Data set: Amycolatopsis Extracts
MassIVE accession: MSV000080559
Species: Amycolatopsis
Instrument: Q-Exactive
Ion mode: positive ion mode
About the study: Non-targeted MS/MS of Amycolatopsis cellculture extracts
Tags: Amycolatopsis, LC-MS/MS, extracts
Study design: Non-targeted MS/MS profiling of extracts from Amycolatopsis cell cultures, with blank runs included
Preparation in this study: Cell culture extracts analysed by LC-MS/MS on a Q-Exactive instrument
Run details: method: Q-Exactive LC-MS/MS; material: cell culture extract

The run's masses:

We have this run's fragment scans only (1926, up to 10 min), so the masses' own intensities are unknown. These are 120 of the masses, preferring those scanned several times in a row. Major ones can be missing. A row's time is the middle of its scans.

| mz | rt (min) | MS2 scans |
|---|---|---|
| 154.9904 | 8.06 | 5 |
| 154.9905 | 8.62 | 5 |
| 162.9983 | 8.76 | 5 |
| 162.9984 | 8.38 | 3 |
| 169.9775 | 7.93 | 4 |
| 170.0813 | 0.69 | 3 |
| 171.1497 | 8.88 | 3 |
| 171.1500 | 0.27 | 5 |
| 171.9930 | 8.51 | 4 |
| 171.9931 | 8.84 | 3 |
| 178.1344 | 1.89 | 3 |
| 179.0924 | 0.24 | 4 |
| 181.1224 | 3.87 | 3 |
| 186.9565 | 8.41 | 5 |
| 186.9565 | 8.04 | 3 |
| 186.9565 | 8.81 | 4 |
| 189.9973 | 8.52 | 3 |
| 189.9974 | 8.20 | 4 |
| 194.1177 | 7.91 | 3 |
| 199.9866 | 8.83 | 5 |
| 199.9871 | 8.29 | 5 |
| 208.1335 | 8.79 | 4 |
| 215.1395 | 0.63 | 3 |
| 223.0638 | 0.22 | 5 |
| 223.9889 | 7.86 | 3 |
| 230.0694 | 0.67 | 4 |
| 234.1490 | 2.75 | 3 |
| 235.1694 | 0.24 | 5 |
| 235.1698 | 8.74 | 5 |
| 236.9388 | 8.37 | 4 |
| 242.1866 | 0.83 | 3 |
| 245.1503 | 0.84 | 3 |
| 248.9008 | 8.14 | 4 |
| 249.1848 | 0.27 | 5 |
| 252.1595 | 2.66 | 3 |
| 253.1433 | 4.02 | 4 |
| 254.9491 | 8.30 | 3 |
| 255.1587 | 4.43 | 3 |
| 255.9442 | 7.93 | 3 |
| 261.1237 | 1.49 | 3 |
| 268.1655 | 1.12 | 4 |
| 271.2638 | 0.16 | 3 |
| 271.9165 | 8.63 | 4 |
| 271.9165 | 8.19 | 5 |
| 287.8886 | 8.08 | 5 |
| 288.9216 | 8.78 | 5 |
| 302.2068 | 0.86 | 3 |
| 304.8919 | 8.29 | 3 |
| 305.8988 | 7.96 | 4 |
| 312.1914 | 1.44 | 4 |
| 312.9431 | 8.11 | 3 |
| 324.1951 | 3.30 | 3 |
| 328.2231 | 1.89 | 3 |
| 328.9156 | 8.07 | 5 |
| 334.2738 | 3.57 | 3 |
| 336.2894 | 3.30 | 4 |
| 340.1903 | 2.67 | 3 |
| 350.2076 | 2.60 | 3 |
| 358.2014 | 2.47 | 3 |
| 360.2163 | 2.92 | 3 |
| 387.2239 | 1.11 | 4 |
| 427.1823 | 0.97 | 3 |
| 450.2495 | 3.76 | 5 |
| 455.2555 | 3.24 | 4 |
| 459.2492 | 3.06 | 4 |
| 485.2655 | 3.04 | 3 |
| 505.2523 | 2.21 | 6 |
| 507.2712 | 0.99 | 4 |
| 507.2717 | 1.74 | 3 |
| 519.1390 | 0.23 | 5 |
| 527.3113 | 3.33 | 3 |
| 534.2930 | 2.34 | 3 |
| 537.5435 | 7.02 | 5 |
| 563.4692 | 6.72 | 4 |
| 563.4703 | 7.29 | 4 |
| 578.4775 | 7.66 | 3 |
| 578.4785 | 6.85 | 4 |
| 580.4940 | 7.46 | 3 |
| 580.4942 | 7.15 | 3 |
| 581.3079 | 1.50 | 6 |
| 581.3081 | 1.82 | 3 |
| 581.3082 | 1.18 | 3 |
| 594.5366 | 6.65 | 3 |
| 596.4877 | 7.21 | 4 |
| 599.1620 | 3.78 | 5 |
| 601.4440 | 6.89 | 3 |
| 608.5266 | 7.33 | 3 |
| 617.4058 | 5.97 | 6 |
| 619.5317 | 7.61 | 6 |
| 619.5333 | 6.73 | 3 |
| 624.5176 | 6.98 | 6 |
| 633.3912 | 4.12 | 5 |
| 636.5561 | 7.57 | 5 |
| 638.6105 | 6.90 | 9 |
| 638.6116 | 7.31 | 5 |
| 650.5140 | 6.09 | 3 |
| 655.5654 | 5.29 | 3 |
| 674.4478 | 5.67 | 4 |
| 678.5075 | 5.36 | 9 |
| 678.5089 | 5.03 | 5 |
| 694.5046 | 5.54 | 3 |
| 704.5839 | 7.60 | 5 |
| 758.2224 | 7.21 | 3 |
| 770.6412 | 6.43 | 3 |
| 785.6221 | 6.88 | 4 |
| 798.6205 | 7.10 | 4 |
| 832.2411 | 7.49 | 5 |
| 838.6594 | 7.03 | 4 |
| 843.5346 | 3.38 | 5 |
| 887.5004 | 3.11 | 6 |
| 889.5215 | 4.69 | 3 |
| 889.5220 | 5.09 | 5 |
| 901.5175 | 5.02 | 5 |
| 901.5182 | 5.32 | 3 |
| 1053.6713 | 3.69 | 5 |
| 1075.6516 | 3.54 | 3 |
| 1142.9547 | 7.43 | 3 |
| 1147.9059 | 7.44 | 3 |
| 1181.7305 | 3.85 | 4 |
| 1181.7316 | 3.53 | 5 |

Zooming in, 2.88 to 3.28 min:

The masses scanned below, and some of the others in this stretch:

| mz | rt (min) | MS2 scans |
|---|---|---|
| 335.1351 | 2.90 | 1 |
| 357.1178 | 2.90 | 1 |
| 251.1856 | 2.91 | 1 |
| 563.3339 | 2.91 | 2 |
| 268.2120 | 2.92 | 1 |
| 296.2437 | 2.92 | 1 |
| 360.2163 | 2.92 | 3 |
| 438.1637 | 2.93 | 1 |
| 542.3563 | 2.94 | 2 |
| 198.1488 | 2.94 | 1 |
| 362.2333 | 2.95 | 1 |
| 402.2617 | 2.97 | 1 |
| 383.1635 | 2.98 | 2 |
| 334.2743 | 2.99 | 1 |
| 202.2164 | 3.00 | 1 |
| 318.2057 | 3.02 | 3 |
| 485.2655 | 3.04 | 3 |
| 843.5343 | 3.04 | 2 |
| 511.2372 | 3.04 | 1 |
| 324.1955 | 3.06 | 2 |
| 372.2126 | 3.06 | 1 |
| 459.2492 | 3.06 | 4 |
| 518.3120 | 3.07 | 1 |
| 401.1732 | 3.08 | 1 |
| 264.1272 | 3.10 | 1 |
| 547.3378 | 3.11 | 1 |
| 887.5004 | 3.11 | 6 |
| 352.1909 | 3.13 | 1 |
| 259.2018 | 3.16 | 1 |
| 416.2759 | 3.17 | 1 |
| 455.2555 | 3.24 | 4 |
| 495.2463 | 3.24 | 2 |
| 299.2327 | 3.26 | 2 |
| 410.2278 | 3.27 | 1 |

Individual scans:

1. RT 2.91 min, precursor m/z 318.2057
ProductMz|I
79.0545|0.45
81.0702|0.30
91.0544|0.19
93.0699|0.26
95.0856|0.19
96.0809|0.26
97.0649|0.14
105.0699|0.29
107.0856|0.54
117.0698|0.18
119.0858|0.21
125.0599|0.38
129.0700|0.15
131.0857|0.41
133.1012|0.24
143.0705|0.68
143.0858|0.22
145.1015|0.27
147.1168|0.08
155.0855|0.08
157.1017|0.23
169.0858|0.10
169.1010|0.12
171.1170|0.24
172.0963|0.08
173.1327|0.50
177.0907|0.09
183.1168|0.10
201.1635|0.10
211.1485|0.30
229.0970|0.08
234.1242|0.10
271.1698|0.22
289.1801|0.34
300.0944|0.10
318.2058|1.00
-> Tentative formulas, best first: C19H28NO3+ 0.62. The first would be C19H27NO3 as [M+H]+. Assuming C19H28NO3+: assigned product ions: 289.1801 C18H25O3+, 271.1698 C18H23O2+, 211.1485 C16H19+, 201.1635 C15H21+, 183.1168 C14H15+, 177.0907 C11H13O2+, 173.1327 C13H17+, 172.0963 C8H14NO3+, 171.1170 C13H15+, 169.1010 C13H13+, 169.0858 C9H13O3+, 157.1017 C12H13+, 155.0855 C12H11+, 147.1168 C11H15+, 145.1015 C11H13+, 143.0858 C11H11+, 143.0705 C7H11O3+, 133.1012 C10H13+, 131.0857 C10H11+, 129.0700 C10H9+, 125.0599 C7H9O2+, 119.0858 C9H11+, 117.0698 C9H9+, 107.0856 C8H11+, 105.0699 C8H9+, 97.0649 C6H9O+, 96.0809 C6H10N+, 95.0856 C7H11+, 93.0699 C7H9+, 91.0544 C7H7+, 81.0702 C6H9+, 79.0545 C6H7+.

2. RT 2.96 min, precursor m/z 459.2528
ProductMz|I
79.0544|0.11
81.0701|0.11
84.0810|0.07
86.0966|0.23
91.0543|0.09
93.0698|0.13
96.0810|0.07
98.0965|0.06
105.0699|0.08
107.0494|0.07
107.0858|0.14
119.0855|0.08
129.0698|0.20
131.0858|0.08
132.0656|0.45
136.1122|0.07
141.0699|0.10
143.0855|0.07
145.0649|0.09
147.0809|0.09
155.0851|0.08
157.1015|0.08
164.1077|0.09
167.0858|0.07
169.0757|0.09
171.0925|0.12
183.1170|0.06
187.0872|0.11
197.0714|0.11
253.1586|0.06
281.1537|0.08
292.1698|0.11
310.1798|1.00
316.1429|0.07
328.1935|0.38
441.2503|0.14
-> Fragments with one fitting formula: 164.1077 C10H14NO+, 157.1015 C12H13+, 155.0851 C12H11+, 143.0855 C11H11+, 141.0699 C11H9+, 136.1122 C9H14N+, 132.0656 C5H10NO3+, 131.0858 C10H11+, 129.0698 C10H9+, 119.0855 C9H11+, 107.0858 C8H11+, 107.0494 C7H7O+, 105.0699 C8H9+, 98.0965 C6H12N+, 96.0810 C6H10N+, 93.0698 C7H9+, 91.0543 C7H7+, 86.0966 C5H12N+, 84.0810 C5H10N+, 81.0701 C6H9+, 79.0544 C6H7+. Possible markers: 86.0966 (leucine or isoleucine immonium). Tentative formulas, best first: C22H39N2O6S+ 0.20.

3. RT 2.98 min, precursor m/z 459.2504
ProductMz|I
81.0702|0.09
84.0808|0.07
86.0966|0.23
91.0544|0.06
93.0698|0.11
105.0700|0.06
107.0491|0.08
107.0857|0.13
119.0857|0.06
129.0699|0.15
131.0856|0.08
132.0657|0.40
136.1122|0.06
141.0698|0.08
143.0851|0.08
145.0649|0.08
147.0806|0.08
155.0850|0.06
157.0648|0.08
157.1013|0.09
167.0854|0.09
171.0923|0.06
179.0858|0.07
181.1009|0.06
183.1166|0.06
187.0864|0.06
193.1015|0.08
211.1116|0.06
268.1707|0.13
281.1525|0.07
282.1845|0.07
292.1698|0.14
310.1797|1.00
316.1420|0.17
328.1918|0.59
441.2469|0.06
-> Best ion formula, uncertain: C25H35N2O6+.
Peaks:
- 81.0702 C6H9+
- 84.0808 C5H10N+
- 86.0966 C5H12N+
- 91.0544 C7H7+
- 93.0698 C7H9+
- 105.0700 C8H9+
- 107.0491 C7H7O+
- 107.0857 C8H11+
- 119.0857 C9H11+
- 129.0699 C10H9+
- 131.0856 C10H11+
- 132.0657 C5H10NO3+
- 136.1122 C9H14N+
- 141.0698 C11H9+
- 143.0851 C11H11+
- 145.0649 C10H9O+
- 147.0806 C10H11O+
- 155.0850 C12H11+
- 157.0648 C11H9O+
- 157.1013 C12H13+
- 167.0854 C13H11+
- 171.0923 C11H11N2+
- 179.0858 C14H11+
- 181.1009 C14H13+
- 183.1166 C14H15+
- 187.0864 C11H11N2O+
- 193.1015 C15H13+
- 211.1116 C15H15O+
- 268.1707 C18H22NO+ (loss of C7H13NO5)
- 281.1525 C19H21O2+ (loss of C6H14N2O4)
- 282.1845 C19H24NO+ (loss of C6H11NO5)
- 292.1698 C20H22NO+ (loss of C5H13NO5)
- 310.1797 C20H24NO2+ (loss of C5H11NO4)
- 316.1420 C17H20N2O4+•
- 328.1918 C20H26NO3+ (loss of C5H9NO3)

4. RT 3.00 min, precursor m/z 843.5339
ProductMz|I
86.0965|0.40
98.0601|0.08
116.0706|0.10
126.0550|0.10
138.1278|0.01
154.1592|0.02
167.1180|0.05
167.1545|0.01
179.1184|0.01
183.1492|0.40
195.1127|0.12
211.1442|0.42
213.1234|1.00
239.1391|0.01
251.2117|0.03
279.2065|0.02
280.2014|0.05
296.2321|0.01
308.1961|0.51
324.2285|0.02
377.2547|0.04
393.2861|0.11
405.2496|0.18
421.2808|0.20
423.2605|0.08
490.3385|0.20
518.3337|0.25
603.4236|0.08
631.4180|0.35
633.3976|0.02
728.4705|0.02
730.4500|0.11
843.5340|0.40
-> Best ion formula, uncertain: C43H71N8O9+.
Peaks:
- 86.0965 C5H12N+
- 98.0601 C5H8NO+
- 116.0706 C5H10NO2+
- 126.0550 C6H8NO2+
- 167.1180 C9H15N2O+
- 183.1492 C10H19N2O+
- 195.1127 C10H15N2O2+
- 211.1442 C11H19N2O2+
- 213.1234 C10H17N2O3+
- 280.2014 C15H26N3O2+
- 730.4500 C37H60N7O8+ (loss of C6H11NO)
- 843.5340 C43H71N8O9+ precursor

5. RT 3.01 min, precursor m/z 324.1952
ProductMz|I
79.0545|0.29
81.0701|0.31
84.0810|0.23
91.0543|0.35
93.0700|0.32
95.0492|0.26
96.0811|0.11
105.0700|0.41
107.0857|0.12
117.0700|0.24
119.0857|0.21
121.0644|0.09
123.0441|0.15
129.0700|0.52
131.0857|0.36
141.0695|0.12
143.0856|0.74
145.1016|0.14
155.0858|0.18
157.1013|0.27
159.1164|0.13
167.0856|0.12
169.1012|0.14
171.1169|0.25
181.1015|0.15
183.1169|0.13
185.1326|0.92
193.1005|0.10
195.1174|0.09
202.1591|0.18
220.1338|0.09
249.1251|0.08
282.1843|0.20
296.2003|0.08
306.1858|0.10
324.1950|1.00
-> Best ion formula, uncertain: C21H26NO2+.
Peaks:
- 79.0545 C6H7+
- 81.0701 C6H9+
- 84.0810 C5H10N+
- 91.0543 C7H7+
- 93.0700 C7H9+
- 95.0492 C6H7O+
- 96.0811 C6H10N+
- 105.0700 C8H9+
- 107.0857 C8H11+
- 117.0700 C9H9+
- 119.0857 C9H11+
- 121.0644 C8H9O+
- 123.0441 C7H7O2+
- 129.0700 C10H9+ (loss of C11H17NO2)
- 131.0857 C10H11+ (loss of C11H15NO2)
- 141.0695 C11H9+ (loss of C10H17NO2)
- 143.0856 C11H11+ (loss of C10H15NO2)
- 145.1016 C11H13+ (loss of C10H13NO2)
- 155.0858 C12H11+ (loss of C9H15NO2)
- 157.1013 C12H13+ (loss of C9H13NO2)
- 159.1164 C12H15+ (loss of C9H11NO2)
- 167.0856 C13H11+ (loss of C8H15NO2)
- 169.1012 C13H13+ (loss of C8H13NO2)
- 171.1169 C13H15+ (loss of C8H11NO2)
- 181.1015 C14H13+ (loss of C7H13NO2)
- 183.1169 C14H15+ (loss of C7H11NO2)
- 185.1326 C14H17+ (loss of C7H9NO2)
- 193.1005 C15H13+ (loss of C6H13NO2)
- 195.1174 C15H15+ (loss of C6H11NO2)
- 202.1591 C14H20N+ (loss of C7H6O2)
- 220.1338 C13H18NO2+ (loss of C8H8)
- 282.1843 C19H24NO+ (loss of C2H2O)
- 296.2003 C20H26NO+ (loss of CO)
- 306.1858 C21H24NO+ (loss of H2O)
- 324.1950 C21H26NO2+ precursor

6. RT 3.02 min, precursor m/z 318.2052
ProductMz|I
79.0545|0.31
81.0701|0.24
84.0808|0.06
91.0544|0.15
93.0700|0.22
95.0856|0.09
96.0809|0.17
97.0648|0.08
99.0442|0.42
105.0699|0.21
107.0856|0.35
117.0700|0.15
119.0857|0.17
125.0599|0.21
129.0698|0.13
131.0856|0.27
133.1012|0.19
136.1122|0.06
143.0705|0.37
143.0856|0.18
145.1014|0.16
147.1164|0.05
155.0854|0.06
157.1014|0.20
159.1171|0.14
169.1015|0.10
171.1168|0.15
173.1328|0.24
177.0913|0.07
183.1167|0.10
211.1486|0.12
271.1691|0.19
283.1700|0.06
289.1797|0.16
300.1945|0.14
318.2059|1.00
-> Best ion formula, uncertain: C19H28NO3+. A better scan would help confirm this.
Peaks:
- 79.0545 C6H7+
- 81.0701 C6H9+
- 84.0808 C5H10N+
- 91.0544 C7H7+
- 93.0700 C7H9+
- 95.0856 C7H11+
- 96.0809 C6H10N+
- 97.0648 C6H9O+
- 99.0442 C5H7O2+
- 105.0699 C8H9+
- 107.0856 C8H11+
- 117.0700 C9H9+
- 119.0857 C9H11+ (loss of C10H17NO3)
- 125.0599 C7H9O2+ (loss of C12H19NO)
- 129.0698 C10H9+ (loss of C9H19NO3)
- 131.0856 C10H11+ (loss of C9H17NO3)
- 133.1012 C10H13+ (loss of C9H15NO3)
- 136.1122 C9H14N+ (loss of C10H14O3)
- 143.0705 C7H11O3+ (loss of C12H17N)
- 143.0856 C11H11+ (loss of C8H17NO3)
- 145.1014 C11H13+ (loss of C8H15NO3)
- 147.1164 C11H15+ (loss of C8H13NO3)
- 155.0854 C12H11+ (loss of C7H17NO3)
- 157.1014 C12H13+ (loss of C7H15NO3)
- 159.1171 C12H15+ (loss of C7H13NO3)
- 169.1015 C13H13+ (loss of C6H15NO3)
- 171.1168 C13H15+ (loss of C6H13NO3)
- 173.1328 C13H17+ (loss of C6H11NO3)
- 177.0913 C11H13O2+ (loss of C8H15NO)
- 183.1167 C14H15+ (loss of C5H13NO3)
- 211.1486 C16H19+ (loss of C3H9NO3)
- 271.1691 C18H23O2+ (loss of CH5NO)
- 283.1700 C19H23O2+ (loss of H2O + NH3)
- 289.1797 C18H25O3+ (loss of CH3N)
- 300.1945 C19H26NO2+ (loss of H2O)
- 318.2059 C19H28NO3+ precursor

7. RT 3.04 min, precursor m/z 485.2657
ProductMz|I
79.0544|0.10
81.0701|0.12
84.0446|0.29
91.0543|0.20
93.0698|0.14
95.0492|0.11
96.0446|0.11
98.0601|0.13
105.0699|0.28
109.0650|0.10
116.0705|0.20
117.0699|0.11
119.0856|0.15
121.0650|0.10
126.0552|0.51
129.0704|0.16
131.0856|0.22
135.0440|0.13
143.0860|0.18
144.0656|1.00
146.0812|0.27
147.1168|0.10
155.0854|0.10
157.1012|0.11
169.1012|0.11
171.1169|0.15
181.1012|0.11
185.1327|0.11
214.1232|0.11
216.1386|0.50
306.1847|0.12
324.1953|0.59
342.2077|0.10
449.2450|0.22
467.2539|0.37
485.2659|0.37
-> C27H37N2O6+; most likely C27H36N2O6 as [M+H]+. No structure assigned.
Peaks:
- 79.0544 C6H7+
- 81.0701 C6H9+
- 84.0446 C4H6NO+
- 91.0543 C7H7+
- 93.0698 C7H9+
- 95.0492 C6H7O+
- 96.0446 C5H6NO+
- 98.0601 C5H8NO+
- 105.0699 C8H9+
- 109.0650 C7H9O+
- 116.0705 C5H10NO2+
- 117.0699 C9H9+
- 119.0856 C9H11+
- 121.0650 C8H9O+
- 126.0552 C6H8NO2+
- 129.0704 C10H9+
- 131.0856 C10H11+
- 135.0440 C8H7O2+
- 143.0860 C11H11+
- 144.0656 C6H10NO3+
- 146.0812 C6H12NO3+
- 147.1168 C11H15+
- 155.0854 C12H11+
- 157.1012 C12H13+
- 169.1012 C13H13+
- 171.1169 C13H15+
- 181.1012 C14H13+
- 185.1327 C14H17+
- 214.1232 C14H16NO+
- 216.1386 C14H18NO+
- 306.1847 C21H24NO+ (loss of C6H13NO5)
- 324.1953 C21H26NO2+ (loss of C6H11NO4)
- 342.2077 C21H28NO3+ (loss of C6H9NO3)
- 449.2450 C27H33N2O4+ (loss of 2 H2O)
- 467.2539 C27H35N2O5+ (loss of H2O)
- 485.2659 C27H37N2O6+ precursor

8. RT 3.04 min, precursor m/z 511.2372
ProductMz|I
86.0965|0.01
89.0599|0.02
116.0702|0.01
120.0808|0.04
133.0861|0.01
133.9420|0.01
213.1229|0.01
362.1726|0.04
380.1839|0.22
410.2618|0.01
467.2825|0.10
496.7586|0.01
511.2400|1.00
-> Fragments with one fitting formula: 120.0808 C8H10N+, 89.0599 C4H9O2+. Possible markers: 120.0808 (phenylalanine immonium).

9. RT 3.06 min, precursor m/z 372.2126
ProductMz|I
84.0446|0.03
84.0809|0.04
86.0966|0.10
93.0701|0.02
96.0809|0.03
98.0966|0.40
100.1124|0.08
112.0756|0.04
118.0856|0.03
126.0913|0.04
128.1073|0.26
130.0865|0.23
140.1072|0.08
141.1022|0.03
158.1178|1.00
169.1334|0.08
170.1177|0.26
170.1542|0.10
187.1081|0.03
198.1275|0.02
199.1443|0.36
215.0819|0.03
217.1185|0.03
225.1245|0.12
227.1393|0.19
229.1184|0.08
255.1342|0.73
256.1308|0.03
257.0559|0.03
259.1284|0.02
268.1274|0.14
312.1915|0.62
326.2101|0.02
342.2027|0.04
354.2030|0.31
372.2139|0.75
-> C17H30N3O6+; most likely C17H29N3O6 as [M+H]+. No structure assigned.
Peaks:
- 86.0966 C5H12N+
- 98.0966 C6H12N+
- 100.1124 C6H14N+
- 128.1073 C7H14NO+
- 130.0865 C6H12NO2+
- 140.1072 C8H14NO+
- 158.1178 C8H16NO2+
- 169.1334 C9H17N2O+
- 170.1177 C9H16NO2+
- 170.1542 C10H20NO+
- 199.1443 C10H19N2O2+ (loss of C7H11NO4)
- 225.1245 C11H17N2O3+ (loss of C6H13NO3)
- 227.1393 C11H19N2O3+ (loss of C6H11NO3)
- 229.1184 C10H17N2O4+ (loss of C7H13NO2)
- 255.1342 C12H19N2O4+ (loss of C5H11NO2)
- 312.1915 C15H26N3O4+ (loss of C2H4O2)
- 354.2030 C17H28N3O5+ (loss of H2O)
- 372.2139 C17H30N3O6+ precursor

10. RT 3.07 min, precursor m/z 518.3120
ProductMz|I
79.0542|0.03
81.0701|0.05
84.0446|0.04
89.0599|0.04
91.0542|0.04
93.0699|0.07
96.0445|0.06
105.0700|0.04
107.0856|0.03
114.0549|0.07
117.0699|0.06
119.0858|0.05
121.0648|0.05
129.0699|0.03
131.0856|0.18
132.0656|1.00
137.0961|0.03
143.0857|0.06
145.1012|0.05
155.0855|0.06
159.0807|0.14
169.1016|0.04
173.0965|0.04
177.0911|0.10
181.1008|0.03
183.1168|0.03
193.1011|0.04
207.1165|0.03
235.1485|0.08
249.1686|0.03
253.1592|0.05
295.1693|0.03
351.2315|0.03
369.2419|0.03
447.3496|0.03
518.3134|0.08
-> Best ion formula, uncertain: C29H44NO7+.
Peaks:
- 81.0701 C6H9+
- 91.0542 C7H7+
- 93.0699 C7H9+
- 96.0445 C5H6NO+
- 105.0700 C8H9+
- 114.0549 C5H8NO2+
- 117.0699 C9H9+
- 119.0858 C9H11+
- 121.0648 C8H9O+
- 131.0856 C10H11+
- 132.0656 C5H10NO3+
- 143.0857 C11H11+
- 145.1012 C11H13+
- 155.0855 C12H11+
- 159.0807 C11H11O+
- 169.1016 C13H13+
- 173.0965 C12H13O+
- 177.0911 C11H13O2+
- 235.1485 C18H19+
- 253.1592 C18H21O+
- 518.3134 C29H44NO7+ precursor

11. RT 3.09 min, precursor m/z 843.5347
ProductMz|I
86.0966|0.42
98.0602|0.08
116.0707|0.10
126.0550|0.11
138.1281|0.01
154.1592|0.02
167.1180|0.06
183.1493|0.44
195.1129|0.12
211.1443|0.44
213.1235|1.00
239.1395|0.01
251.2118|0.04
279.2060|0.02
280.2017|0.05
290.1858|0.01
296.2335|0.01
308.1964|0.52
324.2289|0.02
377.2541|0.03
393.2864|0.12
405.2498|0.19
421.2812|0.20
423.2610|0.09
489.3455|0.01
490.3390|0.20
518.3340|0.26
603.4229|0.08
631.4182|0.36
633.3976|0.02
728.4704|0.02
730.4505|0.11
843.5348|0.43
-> Best ion formula, uncertain: C43H71N8O9+.
Peaks:
- 86.0966 C5H12N+
- 98.0602 C5H8NO+
- 116.0707 C5H10NO2+
- 126.0550 C6H8NO2+
- 167.1180 C9H15N2O+
- 183.1493 C10H19N2O+
- 195.1129 C10H15N2O2+
- 211.1443 C11H19N2O2+
- 213.1235 C10H17N2O3+
- 280.2017 C15H26N3O2+
- 308.1964 C16H26N3O3+
- 730.4505 C37H60N7O8+ (loss of C6H11NO)
- 843.5348 C43H71N8O9+ precursor

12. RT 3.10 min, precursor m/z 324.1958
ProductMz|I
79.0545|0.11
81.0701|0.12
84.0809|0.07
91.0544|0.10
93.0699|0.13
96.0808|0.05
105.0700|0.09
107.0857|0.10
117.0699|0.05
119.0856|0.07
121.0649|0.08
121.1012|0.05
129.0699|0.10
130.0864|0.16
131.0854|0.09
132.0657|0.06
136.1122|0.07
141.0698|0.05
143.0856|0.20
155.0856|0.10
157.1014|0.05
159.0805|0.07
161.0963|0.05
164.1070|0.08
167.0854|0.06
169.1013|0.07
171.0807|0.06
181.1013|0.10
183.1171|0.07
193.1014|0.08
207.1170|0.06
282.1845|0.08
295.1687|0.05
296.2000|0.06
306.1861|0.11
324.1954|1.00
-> Best ion formula, uncertain: C21H26NO2+.
Peaks:
- 79.0545 C6H7+
- 81.0701 C6H9+
- 84.0809 C5H10N+
- 91.0544 C7H7+
- 93.0699 C7H9+
- 96.0808 C6H10N+
- 105.0700 C8H9+
- 107.0857 C8H11+
- 117.0699 C9H9+
- 119.0856 C9H11+
- 121.0649 C8H9O+
- 121.1012 C9H13+
- 129.0699 C10H9+ (loss of C11H17NO2)
- 130.0864 C6H12NO2+ (loss of C15H14)
- 131.0854 C10H11+ (loss of C11H15NO2)
- 136.1122 C9H14N+ (loss of C12H12O2)
- 141.0698 C11H9+ (loss of C10H17NO2)
- 143.0856 C11H11+ (loss of C10H15NO2)
- 155.0856 C12H11+ (loss of C9H15NO2)
- 157.1014 C12H13+ (loss of C9H13NO2)
- 159.0805 C11H11O+ (loss of C10H15NO)
- 161.0963 C11H13O+ (loss of C10H13NO)
- 164.1070 C10H14NO+ (loss of C11H12O)
- 167.0854 C13H11+ (loss of C8H15NO2)
- 169.1013 C13H13+ (loss of C8H13NO2)
- 171.0807 C12H11O+ (loss of C9H15NO)
- 181.1013 C14H13+ (loss of C7H13NO2)
- 183.1171 C14H15+ (loss of C7H11NO2)
- 193.1014 C15H13+ (loss of C6H13NO2)
- 207.1170 C16H15+ (loss of C5H11NO2)
- 282.1845 C19H24NO+ (loss of C2H2O)
- 295.1687 C20H23O2+ (loss of CH3N)
- 296.2000 C20H26NO+ (loss of CO)
- 306.1861 C21H24NO+ (loss of H2O)
- 324.1954 C21H26NO2+ precursor

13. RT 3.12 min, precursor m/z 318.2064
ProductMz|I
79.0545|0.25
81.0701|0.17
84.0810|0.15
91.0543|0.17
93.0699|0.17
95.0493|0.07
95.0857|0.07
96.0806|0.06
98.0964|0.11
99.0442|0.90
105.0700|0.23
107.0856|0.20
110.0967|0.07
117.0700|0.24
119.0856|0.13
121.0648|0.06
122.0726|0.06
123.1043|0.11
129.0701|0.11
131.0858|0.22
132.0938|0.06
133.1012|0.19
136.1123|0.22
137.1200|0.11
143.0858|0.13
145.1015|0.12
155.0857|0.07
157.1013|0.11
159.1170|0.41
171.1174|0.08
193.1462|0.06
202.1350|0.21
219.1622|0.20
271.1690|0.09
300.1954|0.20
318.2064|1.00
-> Ion formula C19H28NO3+; adduct and structure open.
Peaks:
- 79.0545 C6H7+
- 81.0701 C6H9+
- 84.0810 C5H10N+
- 91.0543 C7H7+
- 93.0699 C7H9+
- 95.0493 C6H7O+
- 95.0857 C7H11+
- 96.0806 C6H10N+
- 98.0964 C6H12N+
- 99.0442 C5H7O2+
- 105.0700 C8H9+
- 107.0856 C8H11+
- 110.0967 C7H12N+
- 117.0700 C9H9+
- 119.0856 C9H11+ (loss of C10H17NO3)
- 121.0648 C8H9O+ (loss of C11H19NO2)
- 129.0701 C10H9+ (loss of C9H19NO3)
- 131.0858 C10H11+ (loss of C9H17NO3)
- 133.1012 C10H13+ (loss of C9H15NO3)
- 136.1123 C9H14N+ (loss of C10H14O3)
- 143.0858 C11H11+ (loss of C8H17NO3)
- 145.1015 C11H13+ (loss of C8H15NO3)
- 155.0857 C12H11+ (loss of C7H17NO3)
- 157.1013 C12H13+ (loss of C7H15NO3)
- 159.1170 C12H15+ (loss of C7H13NO3)
- 171.1174 C13H15+ (loss of C6H13NO3)
- 202.1350 C14H18O+•
- 219.1622 C14H21NO+•
- 271.1690 C18H23O2+ (loss of CH5NO)
- 300.1954 C19H26NO2+ (loss of H2O)
- 318.2064 C19H28NO3+ precursor

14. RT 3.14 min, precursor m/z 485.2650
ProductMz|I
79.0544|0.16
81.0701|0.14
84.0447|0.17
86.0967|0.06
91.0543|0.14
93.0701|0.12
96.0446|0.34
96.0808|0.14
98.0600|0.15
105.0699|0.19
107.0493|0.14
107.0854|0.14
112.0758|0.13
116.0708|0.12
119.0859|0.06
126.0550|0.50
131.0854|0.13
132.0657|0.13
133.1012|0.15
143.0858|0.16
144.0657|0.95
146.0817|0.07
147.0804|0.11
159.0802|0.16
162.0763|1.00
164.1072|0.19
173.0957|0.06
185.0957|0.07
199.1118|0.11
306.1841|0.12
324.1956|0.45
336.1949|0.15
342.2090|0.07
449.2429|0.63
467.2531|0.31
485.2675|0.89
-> Ion formula C27H37N2O6+; adduct and structure open.
Peaks:
- 79.0544 C6H7+
- 81.0701 C6H9+
- 84.0447 C4H6NO+
- 86.0967 C5H12N+
- 91.0543 C7H7+
- 93.0701 C7H9+
- 96.0446 C5H6NO+
- 96.0808 C6H10N+
- 98.0600 C5H8NO+
- 105.0699 C8H9+
- 107.0493 C7H7O+
- 107.0854 C8H11+
- 112.0758 C6H10NO+
- 116.0708 C5H10NO2+
- 119.0859 C9H11+
- 126.0550 C6H8NO2+
- 131.0854 C10H11+
- 132.0657 C5H10NO3+
- 133.1012 C10H13+
- 143.0858 C11H11+
- 144.0657 C6H10NO3+
- 146.0817 C6H12NO3+
- 147.0804 C10H11O+
- 159.0802 C11H11O+
- 162.0763 C6H12NO4+
- 164.1072 C10H14NO+
- 173.0957 C12H13O+
- 185.0957 C13H13O+
- 199.1118 C14H15O+
- 306.1841 C21H24NO+ (loss of C6H13NO5)
- 324.1956 C21H26NO2+ (loss of C6H11NO4)
- 336.1949 C22H26NO2+ (loss of C5H11NO4)
- 449.2429 C27H33N2O4+ (loss of 2 H2O)
- 467.2531 C27H35N2O5+ (loss of H2O)
- 485.2675 C27H37N2O6+ precursor

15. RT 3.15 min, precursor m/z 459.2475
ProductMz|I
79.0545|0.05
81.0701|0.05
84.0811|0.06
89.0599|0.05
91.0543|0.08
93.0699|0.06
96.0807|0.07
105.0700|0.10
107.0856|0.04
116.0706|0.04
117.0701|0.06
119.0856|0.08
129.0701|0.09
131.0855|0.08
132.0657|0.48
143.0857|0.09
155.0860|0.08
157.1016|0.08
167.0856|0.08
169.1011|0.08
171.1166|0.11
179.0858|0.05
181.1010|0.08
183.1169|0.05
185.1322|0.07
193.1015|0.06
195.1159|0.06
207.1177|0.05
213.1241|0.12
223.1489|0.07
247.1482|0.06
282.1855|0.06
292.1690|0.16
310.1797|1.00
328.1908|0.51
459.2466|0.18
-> Best ion formula, uncertain: C25H35N2O6+.
Peaks:
- 79.0545 C6H7+
- 81.0701 C6H9+
- 84.0811 C5H10N+
- 91.0543 C7H7+
- 93.0699 C7H9+
- 96.0807 C6H10N+
- 105.0700 C8H9+
- 107.0856 C8H11+
- 116.0706 C5H10NO2+
- 117.0701 C9H9+
- 119.0856 C9H11+
- 129.0701 C10H9+
- 131.0855 C10H11+
- 132.0657 C5H10NO3+
- 143.0857 C11H11+
- 155.0860 C12H11+
- 157.1016 C12H13+
- 167.0856 C13H11+
- 169.1011 C13H13+
- 171.1166 C13H15+
- 179.0858 C14H11+
- 181.1010 C14H13+
- 183.1169 C14H15+
- 185.1322 C14H17+
- 193.1015 C15H13+
- 207.1177 C16H15+
- 213.1241 C10H17N2O3+
- 223.1489 C17H19+
- 247.1482 C19H19+
- 282.1855 C19H24NO+ (loss of C6H11NO5)
- 292.1690 C20H22NO+ (loss of C5H13NO5)
- 310.1797 C20H24NO2+ (loss of C5H11NO4)
- 328.1908 C20H26NO3+ (loss of C5H9NO3)
- 459.2466 C25H35N2O6+ precursor

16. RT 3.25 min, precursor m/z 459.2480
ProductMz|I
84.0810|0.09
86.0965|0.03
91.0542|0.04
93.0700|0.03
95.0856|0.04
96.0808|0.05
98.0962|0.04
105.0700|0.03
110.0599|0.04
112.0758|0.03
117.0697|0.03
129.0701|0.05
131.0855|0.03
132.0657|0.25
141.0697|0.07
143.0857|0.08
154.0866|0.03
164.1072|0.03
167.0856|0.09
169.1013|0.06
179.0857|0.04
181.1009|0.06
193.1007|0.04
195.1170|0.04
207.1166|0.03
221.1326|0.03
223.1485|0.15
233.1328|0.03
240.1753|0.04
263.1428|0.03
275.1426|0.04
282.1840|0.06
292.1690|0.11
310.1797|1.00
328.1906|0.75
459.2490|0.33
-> Best ion formula, uncertain: C25H35N2O6+.
Peaks:
- 84.0810 C5H10N+
- 96.0808 C6H10N+
- 129.0701 C10H9+
- 132.0657 C5H10NO3+
- 141.0697 C11H9+
- 143.0857 C11H11+
- 167.0856 C13H11+
- 169.1013 C13H13+
- 179.0857 C14H11+
- 181.1009 C14H13+
- 193.1007 C15H13+
- 223.1485 C17H19+
- 240.1753 C17H22N+
- 282.1840 C19H24NO+ (loss of C6H11NO5)
- 292.1690 C20H22NO+ (loss of C5H13NO5)
- 310.1797 C20H24NO2+ (loss of C5H11NO4)
- 328.1906 C20H26NO3+ (loss of C5H9NO3)
- 459.2490 C25H35N2O6+ precursor

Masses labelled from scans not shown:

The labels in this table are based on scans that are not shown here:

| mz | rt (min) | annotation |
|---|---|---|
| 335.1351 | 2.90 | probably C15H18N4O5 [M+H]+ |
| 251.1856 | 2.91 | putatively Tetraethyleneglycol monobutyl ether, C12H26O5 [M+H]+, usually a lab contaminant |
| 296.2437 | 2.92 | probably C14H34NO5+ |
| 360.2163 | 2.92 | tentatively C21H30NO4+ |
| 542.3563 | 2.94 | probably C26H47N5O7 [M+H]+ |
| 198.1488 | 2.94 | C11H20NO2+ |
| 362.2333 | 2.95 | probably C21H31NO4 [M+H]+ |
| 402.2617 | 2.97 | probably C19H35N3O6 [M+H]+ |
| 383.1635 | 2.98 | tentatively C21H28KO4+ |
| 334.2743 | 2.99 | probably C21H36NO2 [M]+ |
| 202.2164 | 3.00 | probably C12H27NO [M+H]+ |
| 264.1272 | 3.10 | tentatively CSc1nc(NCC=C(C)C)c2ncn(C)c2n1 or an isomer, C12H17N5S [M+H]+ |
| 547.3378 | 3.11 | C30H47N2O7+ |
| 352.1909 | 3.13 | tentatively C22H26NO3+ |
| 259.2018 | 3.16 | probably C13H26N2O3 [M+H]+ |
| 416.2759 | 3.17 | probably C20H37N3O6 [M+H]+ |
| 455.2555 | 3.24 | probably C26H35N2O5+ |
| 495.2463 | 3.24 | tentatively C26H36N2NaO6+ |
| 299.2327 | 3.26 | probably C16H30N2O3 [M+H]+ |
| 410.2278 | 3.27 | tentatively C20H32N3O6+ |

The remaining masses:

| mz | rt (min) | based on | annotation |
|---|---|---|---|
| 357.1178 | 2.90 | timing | probably [M+Na]+ of the molecule that gives 335.1351 (C15H18N4O5) |
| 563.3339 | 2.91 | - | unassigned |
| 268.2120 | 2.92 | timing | probably [M+NH4]+ of the molecule that gives 251.1856 (putatively Tetraethyleneglycol monobutyl ether), usually a lab contaminant |
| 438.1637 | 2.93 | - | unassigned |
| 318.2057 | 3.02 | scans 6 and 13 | tentatively C19H28NO3+ |
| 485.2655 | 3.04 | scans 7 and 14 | probably C27H36N2O6 [M+H]+ |
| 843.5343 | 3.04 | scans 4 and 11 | tentatively C43H71N8O9+ |
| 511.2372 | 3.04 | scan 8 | unassigned |
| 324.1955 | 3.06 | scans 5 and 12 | tentatively C21H26NO2+ |
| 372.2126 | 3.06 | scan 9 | probably C17H29N3O6 [M+H]+ |
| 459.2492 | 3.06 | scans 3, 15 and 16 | tentatively C25H35N2O6+ |
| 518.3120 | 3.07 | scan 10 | tentatively C29H44NO7+ |
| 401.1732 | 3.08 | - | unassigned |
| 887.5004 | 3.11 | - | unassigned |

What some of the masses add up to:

- At 2.90 min, 2 masses probably come from one molecule, C15H18N4O5: 335.1351 [M+H]+ and 357.1178 [M+Na]+.
- At 2.91 min, 2 masses probably come from one molecule, putatively Tetraethyleneglycol monobutyl ether (C12H26O5), usually a lab contaminant: 251.1856 [M+H]+ and 268.2120 [M+NH4]+.